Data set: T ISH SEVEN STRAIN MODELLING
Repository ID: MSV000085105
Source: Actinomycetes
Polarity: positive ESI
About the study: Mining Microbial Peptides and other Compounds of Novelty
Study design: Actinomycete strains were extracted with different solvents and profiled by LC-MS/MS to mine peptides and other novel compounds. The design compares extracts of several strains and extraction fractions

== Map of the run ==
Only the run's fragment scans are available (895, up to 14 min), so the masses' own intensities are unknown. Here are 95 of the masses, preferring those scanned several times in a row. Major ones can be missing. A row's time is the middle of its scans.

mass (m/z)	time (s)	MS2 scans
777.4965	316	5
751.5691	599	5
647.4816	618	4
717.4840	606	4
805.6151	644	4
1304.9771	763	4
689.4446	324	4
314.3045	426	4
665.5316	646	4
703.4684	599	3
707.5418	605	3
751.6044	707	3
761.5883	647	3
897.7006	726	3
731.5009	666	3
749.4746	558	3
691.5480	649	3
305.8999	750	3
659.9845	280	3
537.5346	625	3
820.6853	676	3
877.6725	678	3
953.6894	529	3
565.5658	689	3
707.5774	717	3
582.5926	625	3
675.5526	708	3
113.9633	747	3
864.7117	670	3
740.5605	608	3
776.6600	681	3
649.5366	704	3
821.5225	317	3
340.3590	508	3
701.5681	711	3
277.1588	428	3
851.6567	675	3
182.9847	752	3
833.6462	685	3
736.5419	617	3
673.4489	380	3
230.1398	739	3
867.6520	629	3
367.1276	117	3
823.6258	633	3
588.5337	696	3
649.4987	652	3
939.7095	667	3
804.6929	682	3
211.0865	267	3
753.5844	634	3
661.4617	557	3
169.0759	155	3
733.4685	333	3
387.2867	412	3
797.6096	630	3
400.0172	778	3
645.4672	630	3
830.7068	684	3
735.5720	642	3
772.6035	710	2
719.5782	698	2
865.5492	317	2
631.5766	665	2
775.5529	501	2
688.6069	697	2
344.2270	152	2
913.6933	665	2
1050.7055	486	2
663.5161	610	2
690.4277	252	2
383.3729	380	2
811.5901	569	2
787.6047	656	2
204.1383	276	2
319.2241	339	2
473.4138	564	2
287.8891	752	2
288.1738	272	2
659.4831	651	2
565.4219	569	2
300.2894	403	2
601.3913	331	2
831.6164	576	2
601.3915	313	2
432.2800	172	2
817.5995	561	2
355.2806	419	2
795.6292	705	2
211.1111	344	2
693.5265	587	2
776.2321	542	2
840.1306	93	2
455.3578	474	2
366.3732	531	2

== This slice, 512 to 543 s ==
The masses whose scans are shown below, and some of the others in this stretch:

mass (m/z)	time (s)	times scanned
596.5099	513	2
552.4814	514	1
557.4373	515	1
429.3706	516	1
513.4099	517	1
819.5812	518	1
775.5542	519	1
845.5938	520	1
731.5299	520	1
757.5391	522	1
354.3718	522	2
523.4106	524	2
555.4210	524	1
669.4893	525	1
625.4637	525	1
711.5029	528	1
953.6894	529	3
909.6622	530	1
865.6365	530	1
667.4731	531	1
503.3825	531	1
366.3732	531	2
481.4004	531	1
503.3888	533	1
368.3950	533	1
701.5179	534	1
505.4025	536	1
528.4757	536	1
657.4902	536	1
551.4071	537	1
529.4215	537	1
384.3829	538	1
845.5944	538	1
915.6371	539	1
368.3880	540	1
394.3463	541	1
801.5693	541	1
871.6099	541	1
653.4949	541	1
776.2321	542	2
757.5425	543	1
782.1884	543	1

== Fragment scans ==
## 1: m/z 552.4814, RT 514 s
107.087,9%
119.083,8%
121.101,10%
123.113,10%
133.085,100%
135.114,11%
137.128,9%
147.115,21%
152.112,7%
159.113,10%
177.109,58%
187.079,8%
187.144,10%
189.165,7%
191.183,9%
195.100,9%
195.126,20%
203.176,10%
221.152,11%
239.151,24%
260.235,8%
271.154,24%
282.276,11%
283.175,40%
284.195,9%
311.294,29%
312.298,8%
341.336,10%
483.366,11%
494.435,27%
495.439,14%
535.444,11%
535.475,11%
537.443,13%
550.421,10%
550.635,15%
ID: Tentative composition C30H66NO7+.

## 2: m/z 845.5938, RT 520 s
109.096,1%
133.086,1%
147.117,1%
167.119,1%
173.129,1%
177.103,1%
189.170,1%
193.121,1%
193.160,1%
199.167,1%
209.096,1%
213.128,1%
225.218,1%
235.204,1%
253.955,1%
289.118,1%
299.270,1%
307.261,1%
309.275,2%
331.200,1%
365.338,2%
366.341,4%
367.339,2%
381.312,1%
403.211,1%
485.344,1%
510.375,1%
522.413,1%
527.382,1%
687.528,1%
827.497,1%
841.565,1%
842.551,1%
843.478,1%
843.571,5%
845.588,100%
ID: Low-mass fragments fit 167.119 C9H15N2O+, 147.117 C11H15+. No confident formula. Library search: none.

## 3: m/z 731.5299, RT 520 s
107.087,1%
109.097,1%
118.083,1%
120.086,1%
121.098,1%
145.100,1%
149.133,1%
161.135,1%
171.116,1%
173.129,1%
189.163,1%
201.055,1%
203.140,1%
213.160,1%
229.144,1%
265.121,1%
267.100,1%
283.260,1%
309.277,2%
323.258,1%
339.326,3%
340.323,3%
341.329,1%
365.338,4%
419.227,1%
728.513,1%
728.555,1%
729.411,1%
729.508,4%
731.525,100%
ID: Tentative composition C38H76NaO11+. This ion alone may not settle the call.
Annotated peaks:
- 107.087 = C8H11+
- 149.133 = C11H17+
- 171.116 = C13H15+
- 201.055 = C12H9O3+
- 229.144 = C12H21O4+
- 283.260 = C18H35O2+
- 323.258 = C20H35O3+
- 339.326 = C22H43O2+
- 419.227 = C18H36NaO9+
- 731.525 = C38H76NaO11+ (precursor)

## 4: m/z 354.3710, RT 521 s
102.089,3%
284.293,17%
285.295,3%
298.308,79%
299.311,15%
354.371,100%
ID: Ion C23H48NO+, likely [M+H]+ of C23H47NO; structure open.
Annotated peaks:
- 284.293 = C18H38NO+ loss of C5H10
- 298.308 = C19H40NO+ loss of C4H8
- 354.371 = C23H48NO+ (precursor)

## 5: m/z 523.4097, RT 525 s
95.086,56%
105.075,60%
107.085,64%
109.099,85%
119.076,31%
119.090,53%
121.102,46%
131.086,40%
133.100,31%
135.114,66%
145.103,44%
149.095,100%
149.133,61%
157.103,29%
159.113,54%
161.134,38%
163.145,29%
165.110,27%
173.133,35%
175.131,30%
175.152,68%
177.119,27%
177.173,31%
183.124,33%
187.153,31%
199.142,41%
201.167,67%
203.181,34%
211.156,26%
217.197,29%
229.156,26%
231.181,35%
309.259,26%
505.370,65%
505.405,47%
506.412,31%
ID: Low-mass fragments fit 173.133 C13H17+, 149.133 C11H17+, 131.086 C10H11+, 121.102 C9H13+, 95.086 C7H11+. No confident formula. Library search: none.

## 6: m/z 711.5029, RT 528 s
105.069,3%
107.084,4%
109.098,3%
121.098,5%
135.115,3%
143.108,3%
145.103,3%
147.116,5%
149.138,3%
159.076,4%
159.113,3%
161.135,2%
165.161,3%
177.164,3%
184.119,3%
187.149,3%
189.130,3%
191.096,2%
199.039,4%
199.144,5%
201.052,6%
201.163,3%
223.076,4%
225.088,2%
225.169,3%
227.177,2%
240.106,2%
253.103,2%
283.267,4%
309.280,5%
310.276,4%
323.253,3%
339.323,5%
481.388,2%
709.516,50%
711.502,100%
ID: Low-mass fragments fit 147.116 C11H15+, 143.108 C8H15O2+. No confident formula. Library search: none.

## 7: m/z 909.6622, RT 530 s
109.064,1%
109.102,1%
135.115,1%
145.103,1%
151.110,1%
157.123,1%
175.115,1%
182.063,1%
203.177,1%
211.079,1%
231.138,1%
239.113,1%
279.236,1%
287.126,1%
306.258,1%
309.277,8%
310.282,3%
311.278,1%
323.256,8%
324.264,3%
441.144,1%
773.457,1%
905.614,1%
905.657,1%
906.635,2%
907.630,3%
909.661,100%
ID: Low-mass fragments fit 157.123 C9H17O2+, 109.102 C8H13+. No confident formula. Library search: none.

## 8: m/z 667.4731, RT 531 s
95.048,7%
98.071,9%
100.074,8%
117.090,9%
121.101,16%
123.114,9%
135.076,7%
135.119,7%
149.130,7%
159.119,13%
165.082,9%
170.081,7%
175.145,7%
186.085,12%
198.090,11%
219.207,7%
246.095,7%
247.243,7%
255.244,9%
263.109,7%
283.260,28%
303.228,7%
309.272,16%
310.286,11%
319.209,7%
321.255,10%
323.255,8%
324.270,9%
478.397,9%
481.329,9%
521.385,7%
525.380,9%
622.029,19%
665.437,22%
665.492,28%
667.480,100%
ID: Low-mass fragments fit 121.101 C9H13+. No confident formula. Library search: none.

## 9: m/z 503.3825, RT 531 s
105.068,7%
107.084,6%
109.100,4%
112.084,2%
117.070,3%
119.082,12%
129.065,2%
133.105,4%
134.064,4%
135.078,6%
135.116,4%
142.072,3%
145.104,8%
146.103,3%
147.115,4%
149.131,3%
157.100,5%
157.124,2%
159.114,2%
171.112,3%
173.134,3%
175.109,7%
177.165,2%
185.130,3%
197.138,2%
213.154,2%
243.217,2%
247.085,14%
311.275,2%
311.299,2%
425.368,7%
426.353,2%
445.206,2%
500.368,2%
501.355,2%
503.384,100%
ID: Low-mass fragments fit 117.070 C9H9+. No confident formula. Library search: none.

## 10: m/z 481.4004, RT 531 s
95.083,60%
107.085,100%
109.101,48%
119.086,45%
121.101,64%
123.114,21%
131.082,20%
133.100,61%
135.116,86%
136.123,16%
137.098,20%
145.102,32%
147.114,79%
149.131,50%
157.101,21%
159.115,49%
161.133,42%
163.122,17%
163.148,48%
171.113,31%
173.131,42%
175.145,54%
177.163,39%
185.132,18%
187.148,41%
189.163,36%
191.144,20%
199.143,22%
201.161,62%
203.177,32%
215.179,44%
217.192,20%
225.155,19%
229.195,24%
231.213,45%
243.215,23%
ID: Formula only (level 4): C31H54O2, [M+Na]+.
Annotated peaks:
- 107.085 = C8H11+
- 109.101 = C8H13+
- 119.086 = C9H11+
- 121.101 = C9H13+
- 135.116 = C10H15+
- 145.102 = C11H13+
- 149.131 = C11H17+
- 157.101 = C12H13+
- 161.133 = C12H17+
- 163.148 = C12H19+
- 177.163 = C13H21+
- 185.132 = C14H17+
- 187.148 = C14H19+
- 189.163 = C14H21+
- 191.144 = C13H19O+
- 215.179 = C16H23+
- 229.195 = C17H25+

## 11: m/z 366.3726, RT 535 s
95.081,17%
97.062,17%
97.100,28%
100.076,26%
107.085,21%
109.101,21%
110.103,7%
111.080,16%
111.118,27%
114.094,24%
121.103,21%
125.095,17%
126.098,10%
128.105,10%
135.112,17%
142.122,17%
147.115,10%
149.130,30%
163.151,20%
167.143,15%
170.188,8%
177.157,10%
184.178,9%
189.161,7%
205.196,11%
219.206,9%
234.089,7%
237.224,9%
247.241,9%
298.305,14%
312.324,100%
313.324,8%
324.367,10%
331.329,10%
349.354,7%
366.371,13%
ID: Probably FA 24:1 amide, C24H47NO, as [M+H]+.
Annotated peaks:
- 97.100 = C7H13+
- 100.076 = C5H10NO+
- 107.085 = C8H11+
- 109.101 = C8H13+
- 111.080 = C7H11O+
- 111.118 = C8H15+
- 125.095 = C8H13O+
- 142.122 = C8H16NO+
- 147.115 = C11H15+
- 167.143 = C11H19O+
- 170.188 = C11H24N+
- 312.324 = C20H42NO+ loss of C4H6
- 366.371 = C24H48NO+ (precursor)

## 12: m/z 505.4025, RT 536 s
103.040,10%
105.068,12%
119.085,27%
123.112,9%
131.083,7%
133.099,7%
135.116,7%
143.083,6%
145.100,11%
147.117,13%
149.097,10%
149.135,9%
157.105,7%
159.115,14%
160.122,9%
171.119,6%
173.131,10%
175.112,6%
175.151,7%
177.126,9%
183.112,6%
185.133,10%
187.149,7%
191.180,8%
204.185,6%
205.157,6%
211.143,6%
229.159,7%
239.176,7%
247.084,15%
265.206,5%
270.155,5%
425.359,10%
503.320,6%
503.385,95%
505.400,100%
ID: Low-mass fragments fit 147.117 C11H15+, 119.085 C9H11+. No confident formula. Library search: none.

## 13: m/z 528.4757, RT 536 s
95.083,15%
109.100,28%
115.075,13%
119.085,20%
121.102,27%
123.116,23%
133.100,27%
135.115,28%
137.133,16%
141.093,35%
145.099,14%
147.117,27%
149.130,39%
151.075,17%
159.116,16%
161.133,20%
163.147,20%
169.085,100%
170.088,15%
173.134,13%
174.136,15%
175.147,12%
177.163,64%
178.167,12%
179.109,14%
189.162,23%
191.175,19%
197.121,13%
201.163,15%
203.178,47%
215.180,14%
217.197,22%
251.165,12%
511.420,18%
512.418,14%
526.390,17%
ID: Low-mass fragments fit 161.133 C12H17+, 147.117 C11H15+, 137.133 C10H17+, 123.116 C9H15+, 121.102 C9H13+. No confident formula. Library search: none.

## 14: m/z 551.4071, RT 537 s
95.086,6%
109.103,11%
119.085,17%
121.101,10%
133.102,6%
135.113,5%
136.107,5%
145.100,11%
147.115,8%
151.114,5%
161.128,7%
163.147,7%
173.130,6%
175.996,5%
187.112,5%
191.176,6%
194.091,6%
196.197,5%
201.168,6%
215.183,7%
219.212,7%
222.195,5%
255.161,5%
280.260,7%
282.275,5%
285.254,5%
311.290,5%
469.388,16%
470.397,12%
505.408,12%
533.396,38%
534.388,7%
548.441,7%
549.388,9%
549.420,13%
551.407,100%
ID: Losses from the precursor: H2O to 533.396. Low-mass fragments fit 121.101 C9H13+, 119.085 C9H11+, 95.086 C7H11+. No confident formula. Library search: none.

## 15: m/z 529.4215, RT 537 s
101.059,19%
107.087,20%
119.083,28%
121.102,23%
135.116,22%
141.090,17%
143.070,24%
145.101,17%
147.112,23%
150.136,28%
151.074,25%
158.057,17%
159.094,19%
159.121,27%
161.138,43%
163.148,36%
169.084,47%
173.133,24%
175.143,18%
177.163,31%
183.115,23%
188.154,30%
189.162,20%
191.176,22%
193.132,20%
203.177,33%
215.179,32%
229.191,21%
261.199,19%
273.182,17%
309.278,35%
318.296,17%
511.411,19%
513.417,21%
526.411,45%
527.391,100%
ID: Losses from the precursor: H2O to 511.411. Low-mass fragments fit 173.133 C13H17+, 163.148 C12H19+, 161.138 C6H17N4O+, 147.112 C6H15N2O2+, 145.101 C11H13+, 121.102 C9H13+. No confident formula. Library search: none.

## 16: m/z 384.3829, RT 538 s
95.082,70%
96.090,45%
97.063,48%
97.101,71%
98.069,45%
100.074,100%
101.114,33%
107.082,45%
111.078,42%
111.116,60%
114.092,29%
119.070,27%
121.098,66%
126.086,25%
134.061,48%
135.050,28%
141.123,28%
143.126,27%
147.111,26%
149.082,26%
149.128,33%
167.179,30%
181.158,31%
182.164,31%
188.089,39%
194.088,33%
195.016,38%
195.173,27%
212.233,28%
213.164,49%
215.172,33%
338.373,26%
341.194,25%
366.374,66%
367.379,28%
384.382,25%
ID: Tentative composition C24H50NO2+. Some main peaks are unassigned, so the spectrum may be mixed.

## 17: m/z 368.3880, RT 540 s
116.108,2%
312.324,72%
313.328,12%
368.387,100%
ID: Composition C24H50NO+; not identified further.
Annotated peaks:
- 312.324 = C20H42NO+ loss of C4H8
- 368.387 = C24H50NO+ (precursor)

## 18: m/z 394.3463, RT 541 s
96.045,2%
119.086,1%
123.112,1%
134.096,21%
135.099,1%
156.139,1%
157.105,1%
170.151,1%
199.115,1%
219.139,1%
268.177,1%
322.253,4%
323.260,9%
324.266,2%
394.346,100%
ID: Likely DODPA, CC(C)(C)CC(C)(C)c1ccc(Nc2ccc(C(C)(C)CC(C)(C)C)cc2)cc1 (C28H43N, [M+H]+). Likely class: Benzene and substituted derivatives. A better scan would help confirm this.
Annotated peaks:
- 119.086 = C9H11+
- 134.096 = C9H12N+
- 322.253 = C23H32N+ from *C(C)(C)c1ccc(Nc2ccc(C(C)(C)CC(C)(C)C)cc2)cc1
- 394.346 = C28H44N+ (precursor)
Possible structures for C28H43N [M+H]+ (probability):
- DODPA, CC(C)(C)CC(C)(C)c1ccc(Nc2ccc(C(C)(C)CC(C)(C)C)cc2)cc1: 76%
- something else: 24%

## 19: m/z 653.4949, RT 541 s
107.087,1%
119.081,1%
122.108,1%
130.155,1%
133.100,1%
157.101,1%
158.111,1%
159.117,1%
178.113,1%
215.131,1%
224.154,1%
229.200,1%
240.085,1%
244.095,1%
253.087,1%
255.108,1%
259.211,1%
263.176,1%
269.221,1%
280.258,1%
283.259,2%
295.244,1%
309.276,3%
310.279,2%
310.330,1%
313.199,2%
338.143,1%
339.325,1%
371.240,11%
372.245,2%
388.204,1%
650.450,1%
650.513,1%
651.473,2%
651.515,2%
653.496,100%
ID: Low-mass fragments fit 159.117 C12H15+, 157.101 C12H13+, 107.087 C8H11+. No confident formula. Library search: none.

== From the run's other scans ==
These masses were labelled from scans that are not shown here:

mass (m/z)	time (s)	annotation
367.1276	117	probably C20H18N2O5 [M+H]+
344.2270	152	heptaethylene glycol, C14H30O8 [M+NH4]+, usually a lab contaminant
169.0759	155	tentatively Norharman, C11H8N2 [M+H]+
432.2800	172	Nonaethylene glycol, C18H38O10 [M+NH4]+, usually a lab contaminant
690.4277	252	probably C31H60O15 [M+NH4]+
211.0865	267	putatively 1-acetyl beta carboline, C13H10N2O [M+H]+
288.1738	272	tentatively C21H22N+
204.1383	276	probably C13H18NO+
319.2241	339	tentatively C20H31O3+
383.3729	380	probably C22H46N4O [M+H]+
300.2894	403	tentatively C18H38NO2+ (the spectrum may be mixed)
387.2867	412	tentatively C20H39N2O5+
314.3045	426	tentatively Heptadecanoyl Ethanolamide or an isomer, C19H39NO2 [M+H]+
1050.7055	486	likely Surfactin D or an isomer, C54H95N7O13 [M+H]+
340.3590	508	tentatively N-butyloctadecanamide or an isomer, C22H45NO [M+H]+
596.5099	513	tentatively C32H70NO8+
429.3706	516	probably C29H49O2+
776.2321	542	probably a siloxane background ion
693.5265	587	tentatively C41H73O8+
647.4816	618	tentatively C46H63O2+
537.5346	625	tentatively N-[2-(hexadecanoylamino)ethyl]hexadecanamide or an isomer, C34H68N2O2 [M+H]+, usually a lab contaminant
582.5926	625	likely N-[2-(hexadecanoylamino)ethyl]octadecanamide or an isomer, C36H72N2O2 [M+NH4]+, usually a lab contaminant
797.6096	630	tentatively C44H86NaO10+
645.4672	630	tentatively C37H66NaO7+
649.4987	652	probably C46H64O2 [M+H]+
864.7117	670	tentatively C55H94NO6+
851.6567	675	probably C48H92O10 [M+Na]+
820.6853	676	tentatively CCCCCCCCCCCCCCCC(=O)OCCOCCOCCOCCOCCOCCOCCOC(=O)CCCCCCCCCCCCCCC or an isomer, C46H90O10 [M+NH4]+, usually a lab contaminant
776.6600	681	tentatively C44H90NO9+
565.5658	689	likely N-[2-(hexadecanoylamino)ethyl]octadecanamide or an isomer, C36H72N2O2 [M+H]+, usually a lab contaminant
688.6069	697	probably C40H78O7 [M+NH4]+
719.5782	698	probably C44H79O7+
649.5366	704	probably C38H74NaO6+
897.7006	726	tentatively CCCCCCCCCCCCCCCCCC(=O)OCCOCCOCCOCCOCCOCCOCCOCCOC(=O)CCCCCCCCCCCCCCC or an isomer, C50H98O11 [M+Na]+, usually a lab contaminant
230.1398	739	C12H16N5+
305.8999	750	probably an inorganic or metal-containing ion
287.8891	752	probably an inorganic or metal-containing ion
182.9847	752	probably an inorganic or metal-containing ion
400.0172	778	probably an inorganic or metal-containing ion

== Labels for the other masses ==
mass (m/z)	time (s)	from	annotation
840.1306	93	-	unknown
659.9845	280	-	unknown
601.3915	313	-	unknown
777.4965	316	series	probably a PEG-type polymer or detergent, in a series with steps of C2H4O
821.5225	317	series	probably a PEG-type polymer or detergent, in a series with steps of C2H4O
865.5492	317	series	probably a PEG-type polymer or detergent, in a series with steps of C2H4O
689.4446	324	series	probably a PEG-type polymer or detergent, in a series with steps of C2H4O
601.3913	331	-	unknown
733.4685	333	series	probably a PEG-type polymer or detergent, in a series with steps of C2H4O
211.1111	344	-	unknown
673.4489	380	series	probably a PEG-type polymer or detergent, in a series with steps of C2H4O
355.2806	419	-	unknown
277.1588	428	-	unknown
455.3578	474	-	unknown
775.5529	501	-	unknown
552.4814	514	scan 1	tentatively C30H66NO7+
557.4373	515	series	probably a PEG-type polymer or detergent, in a series with steps of C2H4O
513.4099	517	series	probably a PEG-type polymer or detergent, in a series with steps of C2H4O
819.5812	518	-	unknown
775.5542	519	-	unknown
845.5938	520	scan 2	unknown
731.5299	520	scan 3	tentatively C38H76NaO11+
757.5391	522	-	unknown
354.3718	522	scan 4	probably C23H47NO [M+H]+
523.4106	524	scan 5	unknown
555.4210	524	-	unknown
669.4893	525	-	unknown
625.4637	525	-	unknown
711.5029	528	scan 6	unknown
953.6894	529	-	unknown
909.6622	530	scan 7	unknown
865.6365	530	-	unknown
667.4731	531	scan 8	unknown
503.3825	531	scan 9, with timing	probably [M+2Na-H]+ of the molecule that gives 481.4004 (C31H54O2)
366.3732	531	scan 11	likely FA 24:1 amide, C24H47NO [M+H]+, usually a lab contaminant
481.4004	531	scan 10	probably C31H54O2 [M+Na]+
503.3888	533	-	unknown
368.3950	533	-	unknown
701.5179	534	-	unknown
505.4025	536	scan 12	unknown
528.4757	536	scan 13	unknown
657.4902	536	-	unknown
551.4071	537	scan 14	unknown
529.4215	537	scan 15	unknown
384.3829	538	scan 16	tentatively C24H50NO2+ (the spectrum may be mixed)
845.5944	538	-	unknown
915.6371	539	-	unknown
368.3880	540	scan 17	C24H50NO+
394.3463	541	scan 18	likely DODPA, C28H43N [M+H]+, usually a lab contaminant
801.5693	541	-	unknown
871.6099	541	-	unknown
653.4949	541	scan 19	unknown
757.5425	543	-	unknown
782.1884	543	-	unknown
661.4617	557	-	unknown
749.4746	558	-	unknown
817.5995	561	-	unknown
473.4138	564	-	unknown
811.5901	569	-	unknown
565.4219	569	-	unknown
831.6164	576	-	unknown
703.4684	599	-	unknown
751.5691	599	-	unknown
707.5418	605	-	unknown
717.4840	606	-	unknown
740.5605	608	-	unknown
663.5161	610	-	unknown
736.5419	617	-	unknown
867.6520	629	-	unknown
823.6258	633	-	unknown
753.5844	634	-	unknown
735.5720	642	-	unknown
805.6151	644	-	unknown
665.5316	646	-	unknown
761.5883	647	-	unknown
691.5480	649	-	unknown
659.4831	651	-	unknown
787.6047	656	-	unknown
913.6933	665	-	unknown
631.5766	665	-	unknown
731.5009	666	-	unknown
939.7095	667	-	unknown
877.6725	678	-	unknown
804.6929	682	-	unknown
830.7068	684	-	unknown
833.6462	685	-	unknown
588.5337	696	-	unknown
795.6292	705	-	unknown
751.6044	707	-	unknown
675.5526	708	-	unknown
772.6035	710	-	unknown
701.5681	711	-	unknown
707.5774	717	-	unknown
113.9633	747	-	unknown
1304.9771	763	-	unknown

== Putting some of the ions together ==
- At 531 s, 2 masses probably come from one molecule, C31H54O2: 481.4004 [M+Na]+ and 503.3825 [M+2Na-H]+.